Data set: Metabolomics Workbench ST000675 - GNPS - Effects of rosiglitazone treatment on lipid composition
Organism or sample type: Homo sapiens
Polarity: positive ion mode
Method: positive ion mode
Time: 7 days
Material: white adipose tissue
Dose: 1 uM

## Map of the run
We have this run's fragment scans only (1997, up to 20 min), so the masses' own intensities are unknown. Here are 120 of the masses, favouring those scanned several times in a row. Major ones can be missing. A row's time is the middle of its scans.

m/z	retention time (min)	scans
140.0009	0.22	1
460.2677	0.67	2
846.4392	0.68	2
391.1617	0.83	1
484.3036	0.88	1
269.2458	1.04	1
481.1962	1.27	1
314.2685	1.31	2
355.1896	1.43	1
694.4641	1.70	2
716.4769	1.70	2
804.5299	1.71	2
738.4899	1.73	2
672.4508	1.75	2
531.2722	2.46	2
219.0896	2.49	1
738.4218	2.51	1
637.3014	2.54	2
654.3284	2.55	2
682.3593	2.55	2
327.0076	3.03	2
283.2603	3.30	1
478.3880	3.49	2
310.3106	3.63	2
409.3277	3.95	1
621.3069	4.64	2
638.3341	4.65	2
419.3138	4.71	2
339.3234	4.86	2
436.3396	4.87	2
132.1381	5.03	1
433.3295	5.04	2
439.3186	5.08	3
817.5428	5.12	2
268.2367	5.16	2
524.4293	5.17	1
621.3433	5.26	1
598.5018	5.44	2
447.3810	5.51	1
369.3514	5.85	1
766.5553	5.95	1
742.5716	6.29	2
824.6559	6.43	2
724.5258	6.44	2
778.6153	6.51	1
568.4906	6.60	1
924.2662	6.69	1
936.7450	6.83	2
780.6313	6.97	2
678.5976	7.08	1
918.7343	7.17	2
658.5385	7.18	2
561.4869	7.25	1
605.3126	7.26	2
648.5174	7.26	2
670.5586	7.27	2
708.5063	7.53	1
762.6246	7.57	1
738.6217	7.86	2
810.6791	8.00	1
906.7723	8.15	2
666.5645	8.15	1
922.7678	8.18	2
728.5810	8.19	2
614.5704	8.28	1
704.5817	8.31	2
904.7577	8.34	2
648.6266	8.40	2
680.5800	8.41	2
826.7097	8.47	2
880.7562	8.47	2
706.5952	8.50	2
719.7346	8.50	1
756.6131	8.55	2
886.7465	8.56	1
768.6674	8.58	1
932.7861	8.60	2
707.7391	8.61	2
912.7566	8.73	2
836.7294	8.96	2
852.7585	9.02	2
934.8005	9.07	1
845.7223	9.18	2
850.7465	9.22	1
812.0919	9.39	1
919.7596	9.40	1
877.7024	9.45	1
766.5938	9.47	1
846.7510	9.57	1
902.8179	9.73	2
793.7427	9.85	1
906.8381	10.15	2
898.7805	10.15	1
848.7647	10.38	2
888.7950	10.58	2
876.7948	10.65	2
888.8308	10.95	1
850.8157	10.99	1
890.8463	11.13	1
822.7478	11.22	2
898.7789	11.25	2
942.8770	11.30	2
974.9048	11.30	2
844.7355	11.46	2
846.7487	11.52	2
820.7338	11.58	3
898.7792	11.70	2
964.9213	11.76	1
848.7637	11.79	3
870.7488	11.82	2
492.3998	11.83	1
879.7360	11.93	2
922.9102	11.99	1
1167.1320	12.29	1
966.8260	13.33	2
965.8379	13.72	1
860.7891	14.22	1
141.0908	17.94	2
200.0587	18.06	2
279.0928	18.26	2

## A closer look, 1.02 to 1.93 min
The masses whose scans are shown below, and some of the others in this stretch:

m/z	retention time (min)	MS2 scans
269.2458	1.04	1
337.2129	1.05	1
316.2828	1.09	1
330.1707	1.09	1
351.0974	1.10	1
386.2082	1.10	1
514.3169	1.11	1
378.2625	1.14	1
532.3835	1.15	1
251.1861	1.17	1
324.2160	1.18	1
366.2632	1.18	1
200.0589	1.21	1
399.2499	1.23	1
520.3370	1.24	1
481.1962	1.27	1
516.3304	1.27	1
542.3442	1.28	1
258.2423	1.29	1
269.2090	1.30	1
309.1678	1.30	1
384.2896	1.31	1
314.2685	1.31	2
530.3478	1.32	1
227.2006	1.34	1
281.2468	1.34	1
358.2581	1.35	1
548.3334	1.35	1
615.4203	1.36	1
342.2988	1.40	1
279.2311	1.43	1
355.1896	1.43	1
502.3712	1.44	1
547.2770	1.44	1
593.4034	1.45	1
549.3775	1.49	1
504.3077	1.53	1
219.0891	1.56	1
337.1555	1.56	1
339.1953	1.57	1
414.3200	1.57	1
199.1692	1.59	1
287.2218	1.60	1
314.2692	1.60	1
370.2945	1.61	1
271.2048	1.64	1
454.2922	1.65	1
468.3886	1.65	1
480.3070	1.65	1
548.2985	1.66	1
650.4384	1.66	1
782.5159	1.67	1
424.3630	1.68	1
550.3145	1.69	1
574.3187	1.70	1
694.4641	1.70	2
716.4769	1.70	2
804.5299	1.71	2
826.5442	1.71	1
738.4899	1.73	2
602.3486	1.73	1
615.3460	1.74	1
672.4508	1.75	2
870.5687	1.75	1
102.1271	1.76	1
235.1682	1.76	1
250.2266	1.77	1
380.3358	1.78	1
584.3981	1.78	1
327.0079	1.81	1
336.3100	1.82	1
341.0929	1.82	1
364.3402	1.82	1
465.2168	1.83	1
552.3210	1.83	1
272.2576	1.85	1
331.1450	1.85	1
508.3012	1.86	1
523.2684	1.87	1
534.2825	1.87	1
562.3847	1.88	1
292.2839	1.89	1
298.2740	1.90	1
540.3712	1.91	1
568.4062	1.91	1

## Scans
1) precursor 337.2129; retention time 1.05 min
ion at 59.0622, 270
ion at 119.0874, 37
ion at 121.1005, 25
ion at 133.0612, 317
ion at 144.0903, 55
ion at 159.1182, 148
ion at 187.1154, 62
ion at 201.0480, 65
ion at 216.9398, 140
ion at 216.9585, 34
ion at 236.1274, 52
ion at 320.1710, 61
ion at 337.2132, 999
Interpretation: Ion formula probably C18H34KO3+. Another ion of the same compound would help confirm this.

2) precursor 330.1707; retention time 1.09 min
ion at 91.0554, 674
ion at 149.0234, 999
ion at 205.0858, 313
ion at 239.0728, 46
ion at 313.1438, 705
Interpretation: Benzyl butyl phthalate, CCCCOC(=O)c1ccccc1C(=O)OCc1ccccc1 or a close isomer (C19H20O4, [M+NH4]+). Estimated probability 0.99. Likely class: Benzene and substituted derivatives.
Annotated peaks:
  91.0554 = C7H7+
  149.0234 = C8H5O3+
  205.0858 = C12H13O3+
  313.1438 = C19H21O4+

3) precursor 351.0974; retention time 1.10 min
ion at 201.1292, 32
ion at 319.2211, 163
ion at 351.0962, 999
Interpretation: Comes out with scan 2, and together they fit one molecule, C19H20O4, as [M+NH4]+ there and [M+K]+ here. That would make the ion C19H20KO4+.

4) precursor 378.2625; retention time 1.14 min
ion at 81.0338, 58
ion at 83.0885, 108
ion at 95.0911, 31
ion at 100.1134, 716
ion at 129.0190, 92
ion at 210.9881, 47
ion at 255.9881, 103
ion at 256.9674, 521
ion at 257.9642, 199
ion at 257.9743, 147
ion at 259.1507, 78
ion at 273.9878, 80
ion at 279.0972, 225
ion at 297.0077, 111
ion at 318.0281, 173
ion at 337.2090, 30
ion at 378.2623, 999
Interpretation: Ion formula probably C22H36NO4+.

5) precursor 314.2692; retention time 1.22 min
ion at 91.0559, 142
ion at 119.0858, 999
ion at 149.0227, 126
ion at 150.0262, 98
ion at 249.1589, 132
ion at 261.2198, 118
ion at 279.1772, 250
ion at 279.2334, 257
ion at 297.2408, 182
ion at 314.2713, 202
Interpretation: C18H36NO3+; most likely C18H32O3 as [M+NH4]+. No structure assigned. Estimated probability 0.73.
Annotated peaks:
  119.0858 = C9H11+
  261.2198 = C18H29O+
  279.2334 = C18H31O2+
  297.2408 = C18H33O3+
  314.2713 = precursor

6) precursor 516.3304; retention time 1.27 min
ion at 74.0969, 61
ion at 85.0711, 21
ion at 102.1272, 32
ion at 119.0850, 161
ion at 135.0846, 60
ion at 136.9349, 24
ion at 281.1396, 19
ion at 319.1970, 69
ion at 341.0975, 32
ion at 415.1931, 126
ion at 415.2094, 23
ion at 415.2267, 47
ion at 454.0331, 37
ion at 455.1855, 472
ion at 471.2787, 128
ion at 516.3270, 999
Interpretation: Fragments with one fitting formula: 102.1272 C6H16N+, 74.0969 C4H12N+.

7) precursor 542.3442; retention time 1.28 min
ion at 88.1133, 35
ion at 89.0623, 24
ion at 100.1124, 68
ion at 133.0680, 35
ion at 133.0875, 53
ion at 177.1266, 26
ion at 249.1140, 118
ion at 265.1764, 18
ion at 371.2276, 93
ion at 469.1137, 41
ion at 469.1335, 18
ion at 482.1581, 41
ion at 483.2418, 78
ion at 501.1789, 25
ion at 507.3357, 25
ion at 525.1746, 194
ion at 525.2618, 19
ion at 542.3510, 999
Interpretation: Fragments with one fitting formula: 100.1124 C6H14N+, 88.1133 C5H14N+.

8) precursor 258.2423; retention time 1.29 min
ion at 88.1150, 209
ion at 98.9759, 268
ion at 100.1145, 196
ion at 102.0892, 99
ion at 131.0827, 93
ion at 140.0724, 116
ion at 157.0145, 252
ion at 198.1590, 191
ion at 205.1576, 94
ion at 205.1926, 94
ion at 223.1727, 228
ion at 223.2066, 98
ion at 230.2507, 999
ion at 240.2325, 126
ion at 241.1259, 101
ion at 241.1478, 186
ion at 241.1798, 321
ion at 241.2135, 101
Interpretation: Neutral losses: H2O to 240.2325.

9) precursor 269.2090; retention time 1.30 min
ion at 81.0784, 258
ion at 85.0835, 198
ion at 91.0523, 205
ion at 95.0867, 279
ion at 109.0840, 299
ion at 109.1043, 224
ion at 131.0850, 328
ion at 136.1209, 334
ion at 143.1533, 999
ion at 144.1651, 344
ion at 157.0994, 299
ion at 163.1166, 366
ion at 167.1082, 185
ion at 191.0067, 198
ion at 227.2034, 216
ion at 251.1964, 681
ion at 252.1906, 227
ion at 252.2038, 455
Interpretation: No annotation.

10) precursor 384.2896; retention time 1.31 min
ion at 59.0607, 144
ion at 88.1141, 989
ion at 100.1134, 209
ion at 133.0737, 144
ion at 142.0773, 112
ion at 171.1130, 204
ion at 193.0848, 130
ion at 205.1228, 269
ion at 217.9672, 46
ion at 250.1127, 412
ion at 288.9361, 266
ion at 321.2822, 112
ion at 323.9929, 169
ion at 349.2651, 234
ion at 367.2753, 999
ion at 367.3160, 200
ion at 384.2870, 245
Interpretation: Fragments with one fitting formula: 100.1134 C6H14N+, 59.0607 C2H7N2+.

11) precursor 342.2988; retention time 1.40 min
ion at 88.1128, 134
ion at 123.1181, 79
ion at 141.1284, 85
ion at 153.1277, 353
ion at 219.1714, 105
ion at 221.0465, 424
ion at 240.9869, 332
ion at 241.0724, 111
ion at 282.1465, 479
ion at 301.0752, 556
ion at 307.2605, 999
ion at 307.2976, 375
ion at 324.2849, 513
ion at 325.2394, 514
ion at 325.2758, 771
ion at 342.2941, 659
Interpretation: The ion is C20H40NO3+.

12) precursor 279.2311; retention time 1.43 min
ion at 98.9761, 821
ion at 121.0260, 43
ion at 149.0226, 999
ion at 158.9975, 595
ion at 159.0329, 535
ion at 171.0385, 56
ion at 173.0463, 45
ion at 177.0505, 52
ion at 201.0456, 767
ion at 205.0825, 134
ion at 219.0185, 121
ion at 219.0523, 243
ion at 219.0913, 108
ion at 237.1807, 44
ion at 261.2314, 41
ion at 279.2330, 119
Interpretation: Ion formula probably C18H31O2+. This spectrum alone may not be enough to confirm it. Some main peaks are unassigned, so the spectrum may be mixed.

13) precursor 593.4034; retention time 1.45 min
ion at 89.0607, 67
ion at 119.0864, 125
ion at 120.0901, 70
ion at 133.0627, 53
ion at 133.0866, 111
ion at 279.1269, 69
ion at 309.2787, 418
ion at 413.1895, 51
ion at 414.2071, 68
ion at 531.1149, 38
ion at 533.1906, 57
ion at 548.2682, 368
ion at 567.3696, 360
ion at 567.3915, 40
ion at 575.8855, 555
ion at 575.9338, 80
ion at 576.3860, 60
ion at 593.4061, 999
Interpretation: Fragments with one fitting formula: 119.0864 C9H11+, 89.0607 C4H9O2+.

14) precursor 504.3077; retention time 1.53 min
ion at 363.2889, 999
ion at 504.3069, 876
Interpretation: Ion formula probably C25H47NO7P+. Estimated probability 0.81. Likely class: Glycerophospholipids.
Annotated peaks:
  363.2889 = C23H39O3+
  504.3069 = precursor

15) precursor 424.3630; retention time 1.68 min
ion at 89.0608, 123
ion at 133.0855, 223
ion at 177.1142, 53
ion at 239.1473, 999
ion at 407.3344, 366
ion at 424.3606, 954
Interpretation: Likely Laureth-5, CCCCCCCCCCCCOCCOCCOCCOCCOCCO or a close isomer (C22H46O6, [M+NH4]+). Estimated probability 0.78. Likely class: Organooxygen compounds.
Annotated peaks:
  239.1473 = C10H23O6+
  407.3344 = C22H47O6+
  424.3606 = precursor

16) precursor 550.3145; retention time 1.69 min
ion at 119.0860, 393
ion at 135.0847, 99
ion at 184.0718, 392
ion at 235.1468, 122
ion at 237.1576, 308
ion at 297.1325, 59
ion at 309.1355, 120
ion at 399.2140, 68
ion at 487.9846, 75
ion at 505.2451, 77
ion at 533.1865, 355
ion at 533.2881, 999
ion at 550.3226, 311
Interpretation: Neutral losses: NH3 to 533.2881. Formula candidates: C33H44NO6+, score 0.51; C28H49NNaO6S+, score 0.19. Assuming C33H44NO6+: fragment formulas: 533.2881 C33H41O6+, 399.2140 C24H31O5+, 297.1325 C15H21O6+, 235.1468 C18H19+, 119.0860 C9H11+.

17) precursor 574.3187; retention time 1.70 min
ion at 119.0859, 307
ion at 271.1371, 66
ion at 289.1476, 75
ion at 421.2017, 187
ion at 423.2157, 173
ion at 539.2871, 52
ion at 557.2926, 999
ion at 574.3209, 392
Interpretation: Neutral losses: NH3 to 557.2926. Fragments with one fitting formula: 119.0859 C9H11+. Formula candidates: C32H48NO6S+, score 0.09.

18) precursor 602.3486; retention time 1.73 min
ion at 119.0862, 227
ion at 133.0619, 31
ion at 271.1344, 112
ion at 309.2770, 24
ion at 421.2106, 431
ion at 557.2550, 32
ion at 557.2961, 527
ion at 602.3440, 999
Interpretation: Neutral losses: C2H7N to 557.2961. Fragments with one fitting formula: 119.0862 C9H11+.

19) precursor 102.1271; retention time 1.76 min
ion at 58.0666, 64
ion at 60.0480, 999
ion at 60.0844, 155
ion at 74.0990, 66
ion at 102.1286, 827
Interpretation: Ion formula probably C6H16N+. Possibly formed in the source.

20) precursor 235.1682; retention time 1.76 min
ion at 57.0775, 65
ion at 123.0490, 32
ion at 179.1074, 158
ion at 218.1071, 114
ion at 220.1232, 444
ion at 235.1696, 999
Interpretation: Ion formula probably C15H23O2+.

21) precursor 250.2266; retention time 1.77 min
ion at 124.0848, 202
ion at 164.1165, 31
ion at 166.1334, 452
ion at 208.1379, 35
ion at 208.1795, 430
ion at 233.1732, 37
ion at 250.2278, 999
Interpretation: C15H28N3+; most likely C15H27N3 as [M+H]+. No structure assigned. Estimated probability 0.87.
Annotated peaks:
  166.1334 = C9H16N3+
  208.1795 = C12H22N3+
  250.2278 = precursor

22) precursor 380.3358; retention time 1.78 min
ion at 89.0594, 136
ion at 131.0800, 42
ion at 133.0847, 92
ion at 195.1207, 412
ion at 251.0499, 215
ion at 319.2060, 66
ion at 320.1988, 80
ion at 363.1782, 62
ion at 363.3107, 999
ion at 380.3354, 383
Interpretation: Likely 3,6,9,12-Tetraoxatetracosan-1-ol, CCCCCCCCCCCCOCCOCCOCCOCCO or a close isomer (C20H42O5, [M+NH4]+). Estimated probability 0.75. Likely class: Organooxygen compounds.
Annotated peaks:
  363.3107 = C20H43O5+
  380.3354 = precursor

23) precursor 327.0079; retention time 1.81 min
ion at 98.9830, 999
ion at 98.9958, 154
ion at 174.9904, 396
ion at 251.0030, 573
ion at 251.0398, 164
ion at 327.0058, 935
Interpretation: Not annotated.

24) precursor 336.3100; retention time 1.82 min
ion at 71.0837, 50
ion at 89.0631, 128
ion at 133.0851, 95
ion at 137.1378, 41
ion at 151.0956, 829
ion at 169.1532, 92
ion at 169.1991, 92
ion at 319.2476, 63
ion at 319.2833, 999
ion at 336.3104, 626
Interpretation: [M+NH4]+ of C18H38O4; a weak lead is Triethylene Glycol Monododecyl Ether, CCCCCCCCCCCCOCCOCCOCCO or something close to it. Estimated probability 0.64. Likely class: Organooxygen compounds.
Annotated peaks:
  151.0956 = C6H15O4+
  319.2833 = C18H39O4+
  336.3104 = precursor

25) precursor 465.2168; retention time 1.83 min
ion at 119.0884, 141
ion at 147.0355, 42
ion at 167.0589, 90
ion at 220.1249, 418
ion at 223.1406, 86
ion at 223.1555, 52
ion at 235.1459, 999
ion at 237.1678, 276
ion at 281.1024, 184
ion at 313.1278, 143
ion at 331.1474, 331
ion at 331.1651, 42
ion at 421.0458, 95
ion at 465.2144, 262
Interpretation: Formula candidates: C27H33N2O3S+, score 0.09.

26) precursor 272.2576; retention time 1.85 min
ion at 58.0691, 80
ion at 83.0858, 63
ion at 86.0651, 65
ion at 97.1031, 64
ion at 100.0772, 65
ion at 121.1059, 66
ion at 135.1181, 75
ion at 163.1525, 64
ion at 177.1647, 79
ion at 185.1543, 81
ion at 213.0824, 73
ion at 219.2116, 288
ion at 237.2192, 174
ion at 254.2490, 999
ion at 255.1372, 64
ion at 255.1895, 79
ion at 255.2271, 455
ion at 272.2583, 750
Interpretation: C16H34NO2+; most likely C16H33NO2 as [M+H]+. No structure assigned. A better scan would help confirm this. Estimated probability 0.70.
Annotated peaks:
  83.0858 = C6H11+
  135.1181 = C10H15+
  177.1647 = C13H21+
  185.1543 = C11H21O2+
  219.2116 = C16H27+
  237.2192 = C16H29O+
  254.2490 = C16H32NO+
  272.2583 = precursor

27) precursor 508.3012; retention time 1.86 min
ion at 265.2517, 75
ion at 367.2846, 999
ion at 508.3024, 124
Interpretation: Ion formula probably C24H47NO8P+. Estimated probability 0.89. Likely class: Glycerophospholipids.
Annotated peaks:
  265.2517 = C18H33O+
  367.2846 = C22H39O4+
  508.3024 = precursor

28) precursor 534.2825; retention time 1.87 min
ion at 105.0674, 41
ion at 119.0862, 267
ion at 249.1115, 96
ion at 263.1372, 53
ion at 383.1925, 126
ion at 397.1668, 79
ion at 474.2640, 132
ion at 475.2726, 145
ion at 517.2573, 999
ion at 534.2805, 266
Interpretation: Formula C23H45NO11 ([M+Na]+), rings plus double bonds: 2. No structure assigned.
Annotated peaks:
  119.0862 = C9H11+
  383.1925 = C16H31O10+
  474.2640 = C21H41NNaO9+
  517.2573 = C23H42NaO11+

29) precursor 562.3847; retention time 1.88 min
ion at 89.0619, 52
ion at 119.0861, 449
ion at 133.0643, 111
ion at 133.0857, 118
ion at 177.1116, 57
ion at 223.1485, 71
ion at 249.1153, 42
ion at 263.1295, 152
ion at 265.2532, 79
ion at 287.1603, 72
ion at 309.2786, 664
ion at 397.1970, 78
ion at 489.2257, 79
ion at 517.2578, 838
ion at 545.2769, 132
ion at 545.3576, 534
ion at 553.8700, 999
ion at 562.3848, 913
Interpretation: Neutral losses: NH3 to 545.3576. Fragments with one fitting formula: 119.0861 C9H11+.

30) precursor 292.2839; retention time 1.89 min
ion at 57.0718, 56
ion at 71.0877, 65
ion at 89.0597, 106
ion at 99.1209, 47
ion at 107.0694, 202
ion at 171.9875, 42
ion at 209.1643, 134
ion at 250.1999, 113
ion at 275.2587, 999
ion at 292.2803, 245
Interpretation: Neutral losses: NH3 to 275.2587. Fragments with one fitting formula: 107.0694 C4H11O3+, 89.0597 C4H9O2+.

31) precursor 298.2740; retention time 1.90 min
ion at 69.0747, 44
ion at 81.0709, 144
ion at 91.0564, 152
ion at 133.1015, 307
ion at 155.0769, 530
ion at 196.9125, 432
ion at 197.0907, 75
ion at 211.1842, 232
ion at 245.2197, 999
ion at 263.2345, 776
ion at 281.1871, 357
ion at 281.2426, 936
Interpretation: Fragments with one fitting formula: 81.0709 C6H9+.

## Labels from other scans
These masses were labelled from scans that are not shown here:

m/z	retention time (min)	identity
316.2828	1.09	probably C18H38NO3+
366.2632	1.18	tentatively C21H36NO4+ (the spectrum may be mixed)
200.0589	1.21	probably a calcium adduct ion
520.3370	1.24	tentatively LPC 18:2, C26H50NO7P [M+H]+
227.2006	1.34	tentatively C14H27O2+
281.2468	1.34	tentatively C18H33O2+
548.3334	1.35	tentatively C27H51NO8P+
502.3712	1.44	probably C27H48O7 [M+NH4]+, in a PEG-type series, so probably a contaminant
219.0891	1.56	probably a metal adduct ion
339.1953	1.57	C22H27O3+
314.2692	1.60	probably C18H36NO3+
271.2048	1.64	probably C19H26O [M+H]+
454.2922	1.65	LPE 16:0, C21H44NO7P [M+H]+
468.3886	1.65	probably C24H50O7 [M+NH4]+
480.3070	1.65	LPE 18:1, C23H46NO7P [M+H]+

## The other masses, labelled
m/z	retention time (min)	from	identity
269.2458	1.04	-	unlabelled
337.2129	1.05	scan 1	tentatively C18H34KO3+
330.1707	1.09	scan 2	Benzyl butyl phthalate or an isomer, C19H20O4 [M+NH4]+, usually a lab contaminant
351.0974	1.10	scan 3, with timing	probably [M+K]+ of the molecule that gives 330.1707 (Benzyl butyl phthalate or an isomer), usually a lab contaminant
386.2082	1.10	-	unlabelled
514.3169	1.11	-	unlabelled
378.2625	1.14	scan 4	tentatively C22H36NO4+
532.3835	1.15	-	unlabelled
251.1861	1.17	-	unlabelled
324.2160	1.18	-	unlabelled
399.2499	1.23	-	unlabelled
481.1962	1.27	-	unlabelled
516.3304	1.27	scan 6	unlabelled
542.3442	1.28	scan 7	unlabelled
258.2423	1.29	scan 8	unlabelled
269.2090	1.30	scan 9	unlabelled
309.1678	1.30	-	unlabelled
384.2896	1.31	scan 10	unlabelled
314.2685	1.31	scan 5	probably C18H32O3 [M+NH4]+
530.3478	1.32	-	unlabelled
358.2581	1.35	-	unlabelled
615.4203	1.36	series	probably a PEG-type polymer or detergent, one of a series with steps of C2H4O
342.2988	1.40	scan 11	probably C20H40NO3+
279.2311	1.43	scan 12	tentatively C18H31O2+ (the spectrum may be mixed)
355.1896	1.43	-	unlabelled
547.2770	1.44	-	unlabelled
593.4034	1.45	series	probably a PEG-type polymer or detergent, one of a series with steps of C2H4O
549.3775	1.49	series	probably a PEG-type polymer or detergent, one of a series with steps of C2H4O
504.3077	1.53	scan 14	tentatively C25H47NO7P+
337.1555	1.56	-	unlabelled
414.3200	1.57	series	probably a PEG-type polymer or detergent, one of a series with steps of C2H4O
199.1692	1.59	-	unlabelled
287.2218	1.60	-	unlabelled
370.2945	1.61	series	probably a PEG-type polymer or detergent, one of a series with steps of C2H4O
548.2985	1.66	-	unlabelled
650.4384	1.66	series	probably a PEG-type polymer or detergent, one of a series with steps of C2H4O
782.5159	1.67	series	probably a PEG-type polymer or detergent, one of a series with steps of C2H4O
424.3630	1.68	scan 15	likely Laureth-5 or an isomer, C22H46O6 [M+NH4]+, usually a lab contaminant
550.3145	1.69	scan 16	unlabelled
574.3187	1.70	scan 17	unlabelled
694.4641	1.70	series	probably a PEG-type polymer or detergent, one of a series with steps of C2H4O
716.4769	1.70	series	probably a PEG-type polymer or detergent, one of a series with steps of C2H4O
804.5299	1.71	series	probably a PEG-type polymer or detergent, one of a series with steps of C2H4O
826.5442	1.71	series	probably a PEG-type polymer or detergent, one of a series with steps of C2H4O
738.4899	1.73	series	probably a PEG-type polymer or detergent, one of a series with steps of C2H4O
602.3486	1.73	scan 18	unlabelled
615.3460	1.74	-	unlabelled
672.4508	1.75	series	probably a PEG-type polymer or detergent, one of a series with steps of C2H4O
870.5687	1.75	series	probably a PEG-type polymer or detergent, one of a series with steps of C2H4O
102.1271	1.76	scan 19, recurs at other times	tentatively C6H16N+ (perhaps background, or a peak's tail)
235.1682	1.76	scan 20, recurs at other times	tentatively C15H23O2+ (perhaps background, or a peak's tail)
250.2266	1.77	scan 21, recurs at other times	probably C15H27N3 [M+H]+ (perhaps background, or a peak's tail)
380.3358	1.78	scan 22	likely 3,6,9,12-Tetraoxatetracosan-1-ol or an isomer, C20H42O5 [M+NH4]+, usually a lab contaminant
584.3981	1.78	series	probably a PEG-type polymer or detergent, one of a series with steps of C2H4O
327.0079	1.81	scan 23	unlabelled
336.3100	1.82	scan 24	tentatively Triethylene Glycol Monododecyl Ether or an isomer, C18H38O4 [M+NH4]+, usually a lab contaminant
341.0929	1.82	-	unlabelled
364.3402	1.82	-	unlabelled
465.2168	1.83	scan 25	unlabelled
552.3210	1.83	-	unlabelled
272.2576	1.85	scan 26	probably C16H33NO2 [M+H]+
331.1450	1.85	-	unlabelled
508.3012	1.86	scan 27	tentatively C24H47NO8P+
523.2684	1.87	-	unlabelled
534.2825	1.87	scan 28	probably C23H45NO11 [M+Na]+
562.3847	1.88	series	probably a PEG-type polymer or detergent, one of a series with steps of C2H4O
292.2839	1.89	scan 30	unlabelled
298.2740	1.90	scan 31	unlabelled
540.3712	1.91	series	probably a PEG-type polymer or detergent, one of a series with steps of C2H4O
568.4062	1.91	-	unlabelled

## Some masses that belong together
- At 1.09 min, 2 masses probably come from one molecule, Benzyl butyl phthalate or an isomer (C19H20O4), usually a lab contaminant: 330.1707 [M+NH4]+ and 351.0974 [M+K]+.